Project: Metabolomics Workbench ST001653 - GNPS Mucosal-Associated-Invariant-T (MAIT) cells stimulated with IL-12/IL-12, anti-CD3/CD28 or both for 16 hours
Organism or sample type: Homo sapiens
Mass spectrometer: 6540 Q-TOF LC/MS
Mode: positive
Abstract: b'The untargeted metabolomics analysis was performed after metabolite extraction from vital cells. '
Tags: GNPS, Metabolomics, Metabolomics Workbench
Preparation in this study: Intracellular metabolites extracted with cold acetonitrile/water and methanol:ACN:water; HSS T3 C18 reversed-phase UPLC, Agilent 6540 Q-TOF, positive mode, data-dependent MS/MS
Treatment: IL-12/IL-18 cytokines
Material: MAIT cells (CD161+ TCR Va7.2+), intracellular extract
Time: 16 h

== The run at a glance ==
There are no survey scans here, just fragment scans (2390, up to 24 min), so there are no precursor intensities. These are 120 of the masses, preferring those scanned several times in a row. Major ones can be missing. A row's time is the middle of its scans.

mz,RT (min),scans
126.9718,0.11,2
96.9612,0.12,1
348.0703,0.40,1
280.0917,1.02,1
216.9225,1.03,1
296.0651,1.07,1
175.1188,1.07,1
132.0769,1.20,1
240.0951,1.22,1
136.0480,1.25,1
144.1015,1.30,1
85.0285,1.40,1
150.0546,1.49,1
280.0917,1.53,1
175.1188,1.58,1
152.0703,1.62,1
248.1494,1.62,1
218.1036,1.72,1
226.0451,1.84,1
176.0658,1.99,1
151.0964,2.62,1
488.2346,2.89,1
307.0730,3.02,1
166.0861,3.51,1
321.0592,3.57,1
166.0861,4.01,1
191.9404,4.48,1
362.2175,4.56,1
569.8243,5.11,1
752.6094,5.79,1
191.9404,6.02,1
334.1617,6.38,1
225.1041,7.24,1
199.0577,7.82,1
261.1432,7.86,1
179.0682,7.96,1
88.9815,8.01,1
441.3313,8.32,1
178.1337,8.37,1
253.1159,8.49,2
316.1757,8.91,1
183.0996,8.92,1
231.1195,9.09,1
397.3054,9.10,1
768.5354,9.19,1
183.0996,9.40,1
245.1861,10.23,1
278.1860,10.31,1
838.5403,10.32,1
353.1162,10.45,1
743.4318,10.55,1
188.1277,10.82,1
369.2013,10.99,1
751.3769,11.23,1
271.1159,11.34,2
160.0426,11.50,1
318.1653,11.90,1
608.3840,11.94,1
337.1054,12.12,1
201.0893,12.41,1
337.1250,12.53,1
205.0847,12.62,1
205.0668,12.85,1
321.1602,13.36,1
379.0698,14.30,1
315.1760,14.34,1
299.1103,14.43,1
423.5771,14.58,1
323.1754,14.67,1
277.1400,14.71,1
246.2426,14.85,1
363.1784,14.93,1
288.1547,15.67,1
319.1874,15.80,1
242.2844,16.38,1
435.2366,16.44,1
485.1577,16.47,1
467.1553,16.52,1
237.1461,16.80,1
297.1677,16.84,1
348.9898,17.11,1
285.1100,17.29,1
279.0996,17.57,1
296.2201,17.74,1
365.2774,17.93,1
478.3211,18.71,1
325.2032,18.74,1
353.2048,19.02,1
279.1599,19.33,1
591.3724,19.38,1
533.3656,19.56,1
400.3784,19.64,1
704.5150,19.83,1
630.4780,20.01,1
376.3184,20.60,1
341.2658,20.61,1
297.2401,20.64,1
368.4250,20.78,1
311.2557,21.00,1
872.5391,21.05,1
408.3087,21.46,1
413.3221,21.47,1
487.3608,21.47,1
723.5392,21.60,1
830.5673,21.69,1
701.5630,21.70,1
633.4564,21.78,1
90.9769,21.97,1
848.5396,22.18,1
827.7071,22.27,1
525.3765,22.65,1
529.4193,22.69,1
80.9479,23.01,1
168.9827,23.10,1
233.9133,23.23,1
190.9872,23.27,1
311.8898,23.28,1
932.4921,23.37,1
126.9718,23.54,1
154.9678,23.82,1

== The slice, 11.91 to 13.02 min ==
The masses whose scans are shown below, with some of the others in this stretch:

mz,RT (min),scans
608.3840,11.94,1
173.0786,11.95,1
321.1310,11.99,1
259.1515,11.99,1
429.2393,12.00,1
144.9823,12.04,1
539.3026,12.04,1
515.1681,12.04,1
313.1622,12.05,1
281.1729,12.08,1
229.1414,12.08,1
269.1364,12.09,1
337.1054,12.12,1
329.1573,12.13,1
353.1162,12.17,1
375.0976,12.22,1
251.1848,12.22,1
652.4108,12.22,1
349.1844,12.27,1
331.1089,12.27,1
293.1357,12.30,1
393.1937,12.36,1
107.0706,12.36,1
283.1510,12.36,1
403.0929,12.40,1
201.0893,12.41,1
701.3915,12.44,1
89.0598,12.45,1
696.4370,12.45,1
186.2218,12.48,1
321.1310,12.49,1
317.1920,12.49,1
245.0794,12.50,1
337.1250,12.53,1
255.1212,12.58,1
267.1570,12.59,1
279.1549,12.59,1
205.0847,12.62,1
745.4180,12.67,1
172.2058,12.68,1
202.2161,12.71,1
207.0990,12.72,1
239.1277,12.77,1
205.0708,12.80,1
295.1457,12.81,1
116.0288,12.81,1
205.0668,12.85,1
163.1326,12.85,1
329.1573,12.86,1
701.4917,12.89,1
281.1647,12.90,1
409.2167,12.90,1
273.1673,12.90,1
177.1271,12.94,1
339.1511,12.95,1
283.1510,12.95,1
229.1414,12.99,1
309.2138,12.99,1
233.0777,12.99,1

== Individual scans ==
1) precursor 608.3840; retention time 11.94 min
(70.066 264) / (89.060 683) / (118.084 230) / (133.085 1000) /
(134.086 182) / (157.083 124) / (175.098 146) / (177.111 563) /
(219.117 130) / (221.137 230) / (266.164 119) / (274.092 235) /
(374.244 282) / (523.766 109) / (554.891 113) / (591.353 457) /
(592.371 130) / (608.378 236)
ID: Assigned product ions: 177.111 C8H17O4+, 133.085 C6H13O3+, 89.060 C4H9O2+. Composition C26H58NO14+; not identified further. Class: Organooxygen compounds.

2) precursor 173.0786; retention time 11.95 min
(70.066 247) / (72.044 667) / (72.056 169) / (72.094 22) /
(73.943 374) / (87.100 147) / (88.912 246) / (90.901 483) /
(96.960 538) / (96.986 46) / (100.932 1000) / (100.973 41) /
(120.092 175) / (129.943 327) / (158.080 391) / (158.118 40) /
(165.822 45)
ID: Small ions: 70.066 C4H8N+. No confident formula. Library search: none.

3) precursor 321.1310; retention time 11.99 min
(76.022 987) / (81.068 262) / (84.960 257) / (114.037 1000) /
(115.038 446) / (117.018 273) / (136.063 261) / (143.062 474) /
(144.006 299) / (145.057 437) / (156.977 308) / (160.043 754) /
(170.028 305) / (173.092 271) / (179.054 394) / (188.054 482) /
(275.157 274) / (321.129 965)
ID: Small ions: 173.092 C7H13N2O3+. No confident formula. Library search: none.

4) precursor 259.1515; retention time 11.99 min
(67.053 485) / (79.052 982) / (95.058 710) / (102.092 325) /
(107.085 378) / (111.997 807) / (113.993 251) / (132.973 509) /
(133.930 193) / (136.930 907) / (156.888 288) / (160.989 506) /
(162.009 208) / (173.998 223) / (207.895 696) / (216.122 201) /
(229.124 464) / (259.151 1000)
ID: Small ions: 107.085 C8H11+, 67.053 C5H7+. No confident formula. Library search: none.

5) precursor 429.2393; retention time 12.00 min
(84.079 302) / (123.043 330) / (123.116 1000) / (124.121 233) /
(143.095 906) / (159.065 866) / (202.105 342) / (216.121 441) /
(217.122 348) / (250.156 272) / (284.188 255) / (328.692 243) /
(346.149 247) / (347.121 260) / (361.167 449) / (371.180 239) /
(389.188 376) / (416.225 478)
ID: Small ions: 123.116 C9H15+. No confident formula. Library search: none.

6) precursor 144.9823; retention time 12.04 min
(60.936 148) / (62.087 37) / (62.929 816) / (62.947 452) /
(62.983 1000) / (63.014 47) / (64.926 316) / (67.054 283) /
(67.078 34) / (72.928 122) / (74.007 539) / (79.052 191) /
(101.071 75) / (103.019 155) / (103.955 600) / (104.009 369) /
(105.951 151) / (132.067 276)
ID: Likely inorganic or metal-containing ion. This scan alone may not settle the call.

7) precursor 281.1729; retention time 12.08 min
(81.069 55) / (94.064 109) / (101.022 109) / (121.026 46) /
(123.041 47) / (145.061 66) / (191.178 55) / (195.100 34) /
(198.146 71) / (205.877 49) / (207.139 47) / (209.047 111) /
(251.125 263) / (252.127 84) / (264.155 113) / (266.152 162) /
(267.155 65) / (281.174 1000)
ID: Small ions: 94.064 C6H8N+, 81.069 C6H9+. No confident formula. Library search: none.

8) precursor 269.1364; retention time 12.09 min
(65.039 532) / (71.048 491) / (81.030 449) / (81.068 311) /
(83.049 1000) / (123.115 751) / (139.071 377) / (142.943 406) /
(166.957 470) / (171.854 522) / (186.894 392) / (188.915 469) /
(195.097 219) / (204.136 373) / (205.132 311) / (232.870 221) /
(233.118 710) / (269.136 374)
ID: Small ions: 83.049 C5H7O+, 65.039 C5H5+. No confident formula. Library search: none.

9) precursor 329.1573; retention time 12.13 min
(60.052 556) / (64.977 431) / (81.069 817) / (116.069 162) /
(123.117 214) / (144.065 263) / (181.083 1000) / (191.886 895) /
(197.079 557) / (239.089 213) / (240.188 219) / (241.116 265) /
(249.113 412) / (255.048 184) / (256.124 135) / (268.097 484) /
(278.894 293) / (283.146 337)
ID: Small ions: 144.065 C6H10NO3+, 123.117 C9H15+, 81.069 C6H9+. No confident formula. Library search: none.

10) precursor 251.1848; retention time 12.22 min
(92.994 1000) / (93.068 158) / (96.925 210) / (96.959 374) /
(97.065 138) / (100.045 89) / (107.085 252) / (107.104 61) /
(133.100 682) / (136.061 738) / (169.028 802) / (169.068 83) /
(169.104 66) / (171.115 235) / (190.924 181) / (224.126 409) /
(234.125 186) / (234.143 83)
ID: No confident formula. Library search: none.

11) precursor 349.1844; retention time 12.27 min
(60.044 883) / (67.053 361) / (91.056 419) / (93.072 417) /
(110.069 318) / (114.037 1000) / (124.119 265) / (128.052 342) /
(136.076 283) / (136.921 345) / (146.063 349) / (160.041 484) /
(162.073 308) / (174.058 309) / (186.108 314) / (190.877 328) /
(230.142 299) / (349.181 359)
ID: Small ions: 60.044 C2H6NO+. No confident formula. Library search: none.

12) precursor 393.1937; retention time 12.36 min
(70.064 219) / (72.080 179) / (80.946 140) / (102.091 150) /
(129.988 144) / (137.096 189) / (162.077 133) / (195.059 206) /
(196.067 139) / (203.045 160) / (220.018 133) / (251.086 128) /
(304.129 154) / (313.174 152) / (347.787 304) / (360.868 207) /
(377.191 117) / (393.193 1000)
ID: Small ions: 72.080 C4H10N+. No confident formula. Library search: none.

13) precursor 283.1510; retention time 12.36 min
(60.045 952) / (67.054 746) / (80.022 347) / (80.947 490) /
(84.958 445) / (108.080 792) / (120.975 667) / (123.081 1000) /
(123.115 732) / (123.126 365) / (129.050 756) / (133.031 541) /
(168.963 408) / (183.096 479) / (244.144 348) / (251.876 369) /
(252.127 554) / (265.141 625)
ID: Precursor loses H2O to 265.141. Small ions: 108.080 C7H10N+, 67.054 C5H7+, 60.045 C2H6NO+. No confident formula. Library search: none.

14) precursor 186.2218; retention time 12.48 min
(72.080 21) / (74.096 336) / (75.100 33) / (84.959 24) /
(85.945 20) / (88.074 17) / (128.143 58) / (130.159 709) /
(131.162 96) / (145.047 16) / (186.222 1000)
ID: Peaks explained: 130.159 C8H20N+, 128.143 C8H18N+, 74.096 C4H12N+. Composition C12H28N+; not identified further. Class: Organonitrogen compounds.

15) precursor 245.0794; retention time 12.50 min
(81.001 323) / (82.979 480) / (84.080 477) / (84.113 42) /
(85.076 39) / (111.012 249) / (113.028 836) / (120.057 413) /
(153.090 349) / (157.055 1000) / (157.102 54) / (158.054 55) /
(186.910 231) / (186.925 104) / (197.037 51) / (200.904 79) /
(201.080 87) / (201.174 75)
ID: Small ions: 157.102 C12H13+, 84.080 C5H10N+. No confident formula. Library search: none.

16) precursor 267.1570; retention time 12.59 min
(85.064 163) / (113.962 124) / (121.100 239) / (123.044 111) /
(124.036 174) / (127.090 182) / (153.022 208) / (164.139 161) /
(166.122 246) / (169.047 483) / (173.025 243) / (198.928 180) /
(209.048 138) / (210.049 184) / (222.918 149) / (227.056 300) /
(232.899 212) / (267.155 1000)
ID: Precursor loses C6H10O4 to 121.100. Small ions: 164.139 C6H18N3O2+. No confident formula. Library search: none.

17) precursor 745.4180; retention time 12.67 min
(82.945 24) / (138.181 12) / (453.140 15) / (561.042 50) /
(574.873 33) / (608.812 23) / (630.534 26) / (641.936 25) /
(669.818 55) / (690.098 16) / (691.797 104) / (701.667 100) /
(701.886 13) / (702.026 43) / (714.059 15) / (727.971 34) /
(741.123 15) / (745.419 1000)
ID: Composition C32H66NaO17+; not identified further. Another ion of the same compound would help confirm this.

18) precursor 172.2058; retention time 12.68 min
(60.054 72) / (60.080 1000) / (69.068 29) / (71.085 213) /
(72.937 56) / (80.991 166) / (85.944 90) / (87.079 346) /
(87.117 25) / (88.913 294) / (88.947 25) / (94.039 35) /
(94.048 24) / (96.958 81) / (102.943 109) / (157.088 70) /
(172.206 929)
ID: Assigned ions: 71.085 C5H11+, 60.080 C3H10N+. Ion C11H26N+, likely [M+H]+ of C11H25N; structure open. Class: Organonitrogen compounds.
Possible structures for C11H25N [M+H]+ (probability): 46% Iproheptine, CC(C)CCCC(C)NC(C)C; 54% something else

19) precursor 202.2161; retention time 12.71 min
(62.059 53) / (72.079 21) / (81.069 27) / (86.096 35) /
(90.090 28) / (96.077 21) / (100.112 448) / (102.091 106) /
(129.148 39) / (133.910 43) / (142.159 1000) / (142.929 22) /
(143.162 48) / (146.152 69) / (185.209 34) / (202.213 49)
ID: Peaks explained: 142.159 C9H20N+, 102.091 C5H12NO+, 100.112 C6H14N+. Ion C12H28NO+, likely [M+H]+ of C12H27NO; structure open. Class: Organonitrogen compounds.
Possible structures for C12H27NO [M+H]+ (probability): 11% 4-(dibutylamino)butan-2-ol, CCCCN(CCCC)CCC(C)O (in silico); 89% something else

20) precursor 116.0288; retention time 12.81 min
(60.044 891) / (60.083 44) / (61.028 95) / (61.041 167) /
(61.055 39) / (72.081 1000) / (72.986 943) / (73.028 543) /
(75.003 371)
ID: No confident formula. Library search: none.

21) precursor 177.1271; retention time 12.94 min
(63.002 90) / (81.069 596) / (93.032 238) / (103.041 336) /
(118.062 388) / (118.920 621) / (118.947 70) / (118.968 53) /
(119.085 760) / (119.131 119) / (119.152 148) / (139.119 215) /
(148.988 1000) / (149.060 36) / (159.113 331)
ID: Fragments: 119.085 C9H11+, 81.069 C6H9+. Tentative composition C12H17O+. Much of the strong signal is not assigned to this ion.

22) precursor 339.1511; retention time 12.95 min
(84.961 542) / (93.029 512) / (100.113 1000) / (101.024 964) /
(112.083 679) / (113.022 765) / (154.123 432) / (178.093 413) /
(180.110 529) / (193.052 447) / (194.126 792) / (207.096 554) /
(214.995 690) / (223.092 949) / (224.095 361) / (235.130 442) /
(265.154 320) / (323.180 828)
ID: Small ions: 154.123 C9H16NO+, 100.113 C6H14N+. No confident formula. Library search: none.

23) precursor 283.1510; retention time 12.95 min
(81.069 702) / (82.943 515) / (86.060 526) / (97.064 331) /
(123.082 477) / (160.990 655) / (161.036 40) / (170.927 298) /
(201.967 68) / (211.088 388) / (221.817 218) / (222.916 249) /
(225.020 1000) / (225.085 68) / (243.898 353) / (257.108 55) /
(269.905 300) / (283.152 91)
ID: Small ions: 86.060 C4H8NO+, 81.069 C6H9+. No confident formula. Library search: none.

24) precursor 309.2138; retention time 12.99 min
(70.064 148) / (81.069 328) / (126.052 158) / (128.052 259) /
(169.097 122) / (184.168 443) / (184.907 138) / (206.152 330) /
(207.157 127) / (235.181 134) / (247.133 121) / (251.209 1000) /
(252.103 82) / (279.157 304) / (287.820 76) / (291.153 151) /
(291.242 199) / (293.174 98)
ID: Small ions: 81.069 C6H9+, 70.064 C4H8N+. No confident formula. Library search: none.

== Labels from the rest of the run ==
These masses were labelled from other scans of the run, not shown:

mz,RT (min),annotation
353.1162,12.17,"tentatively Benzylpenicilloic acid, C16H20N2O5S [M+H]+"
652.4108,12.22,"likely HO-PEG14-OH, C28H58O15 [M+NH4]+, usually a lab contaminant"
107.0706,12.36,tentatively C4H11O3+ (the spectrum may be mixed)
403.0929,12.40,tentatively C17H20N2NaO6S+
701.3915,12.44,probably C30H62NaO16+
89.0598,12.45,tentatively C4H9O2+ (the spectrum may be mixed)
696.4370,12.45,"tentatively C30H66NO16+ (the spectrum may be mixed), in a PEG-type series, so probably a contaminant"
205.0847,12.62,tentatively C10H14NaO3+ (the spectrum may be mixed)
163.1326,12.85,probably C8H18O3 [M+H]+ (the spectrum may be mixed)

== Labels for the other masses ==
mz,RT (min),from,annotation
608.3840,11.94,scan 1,"C26H58NO14+, in a PEG-type series, so probably a contaminant"
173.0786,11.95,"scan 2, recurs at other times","unlabelled (perhaps background, or a peak's tail)"
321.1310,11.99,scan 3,unlabelled
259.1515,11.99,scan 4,unlabelled
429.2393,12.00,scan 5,unlabelled
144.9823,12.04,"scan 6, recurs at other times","probably an inorganic or metal-containing ion (perhaps background, or a peak's tail)"
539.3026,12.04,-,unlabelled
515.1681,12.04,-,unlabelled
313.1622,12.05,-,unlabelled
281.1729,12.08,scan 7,unlabelled
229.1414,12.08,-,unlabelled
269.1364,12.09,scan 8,unlabelled
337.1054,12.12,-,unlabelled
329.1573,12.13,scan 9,unlabelled
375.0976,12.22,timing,probably [M+Na]+ of the molecule that gives 353.1162 (tentatively Benzylpenicilloic acid)
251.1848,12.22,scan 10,unlabelled
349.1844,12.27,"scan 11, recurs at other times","unlabelled (perhaps background, or a peak's tail)"
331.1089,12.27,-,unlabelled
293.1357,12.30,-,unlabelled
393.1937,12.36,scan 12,unlabelled
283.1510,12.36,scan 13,unlabelled
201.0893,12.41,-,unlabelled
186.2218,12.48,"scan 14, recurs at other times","C12H28N+ (perhaps background, or a peak's tail)"
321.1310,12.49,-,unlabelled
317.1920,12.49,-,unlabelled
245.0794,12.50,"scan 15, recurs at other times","unlabelled (perhaps background, or a peak's tail)"
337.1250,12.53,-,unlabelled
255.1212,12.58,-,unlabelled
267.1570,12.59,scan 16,unlabelled
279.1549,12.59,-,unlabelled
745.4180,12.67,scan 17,probably C32H66NaO17+
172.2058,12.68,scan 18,probably C11H25N [M+H]+
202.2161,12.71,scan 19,probably C12H27NO [M+H]+
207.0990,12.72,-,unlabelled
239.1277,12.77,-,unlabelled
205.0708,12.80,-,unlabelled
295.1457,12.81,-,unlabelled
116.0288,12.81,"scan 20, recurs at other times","unlabelled (perhaps background, or a peak's tail)"
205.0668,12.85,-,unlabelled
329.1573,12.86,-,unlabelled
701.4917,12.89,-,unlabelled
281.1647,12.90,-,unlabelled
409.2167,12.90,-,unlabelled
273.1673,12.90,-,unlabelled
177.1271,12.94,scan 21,tentatively C12H17O+ (the spectrum may be mixed)
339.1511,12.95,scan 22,unlabelled
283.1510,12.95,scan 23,unlabelled
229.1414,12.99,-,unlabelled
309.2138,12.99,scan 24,unlabelled
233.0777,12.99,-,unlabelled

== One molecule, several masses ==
- At 12.17 min, 2 masses probably come from one molecule, tentatively Benzylpenicilloic acid (C16H20N2O5S): 353.1162 [M+H]+ and 375.0976 [M+Na]+.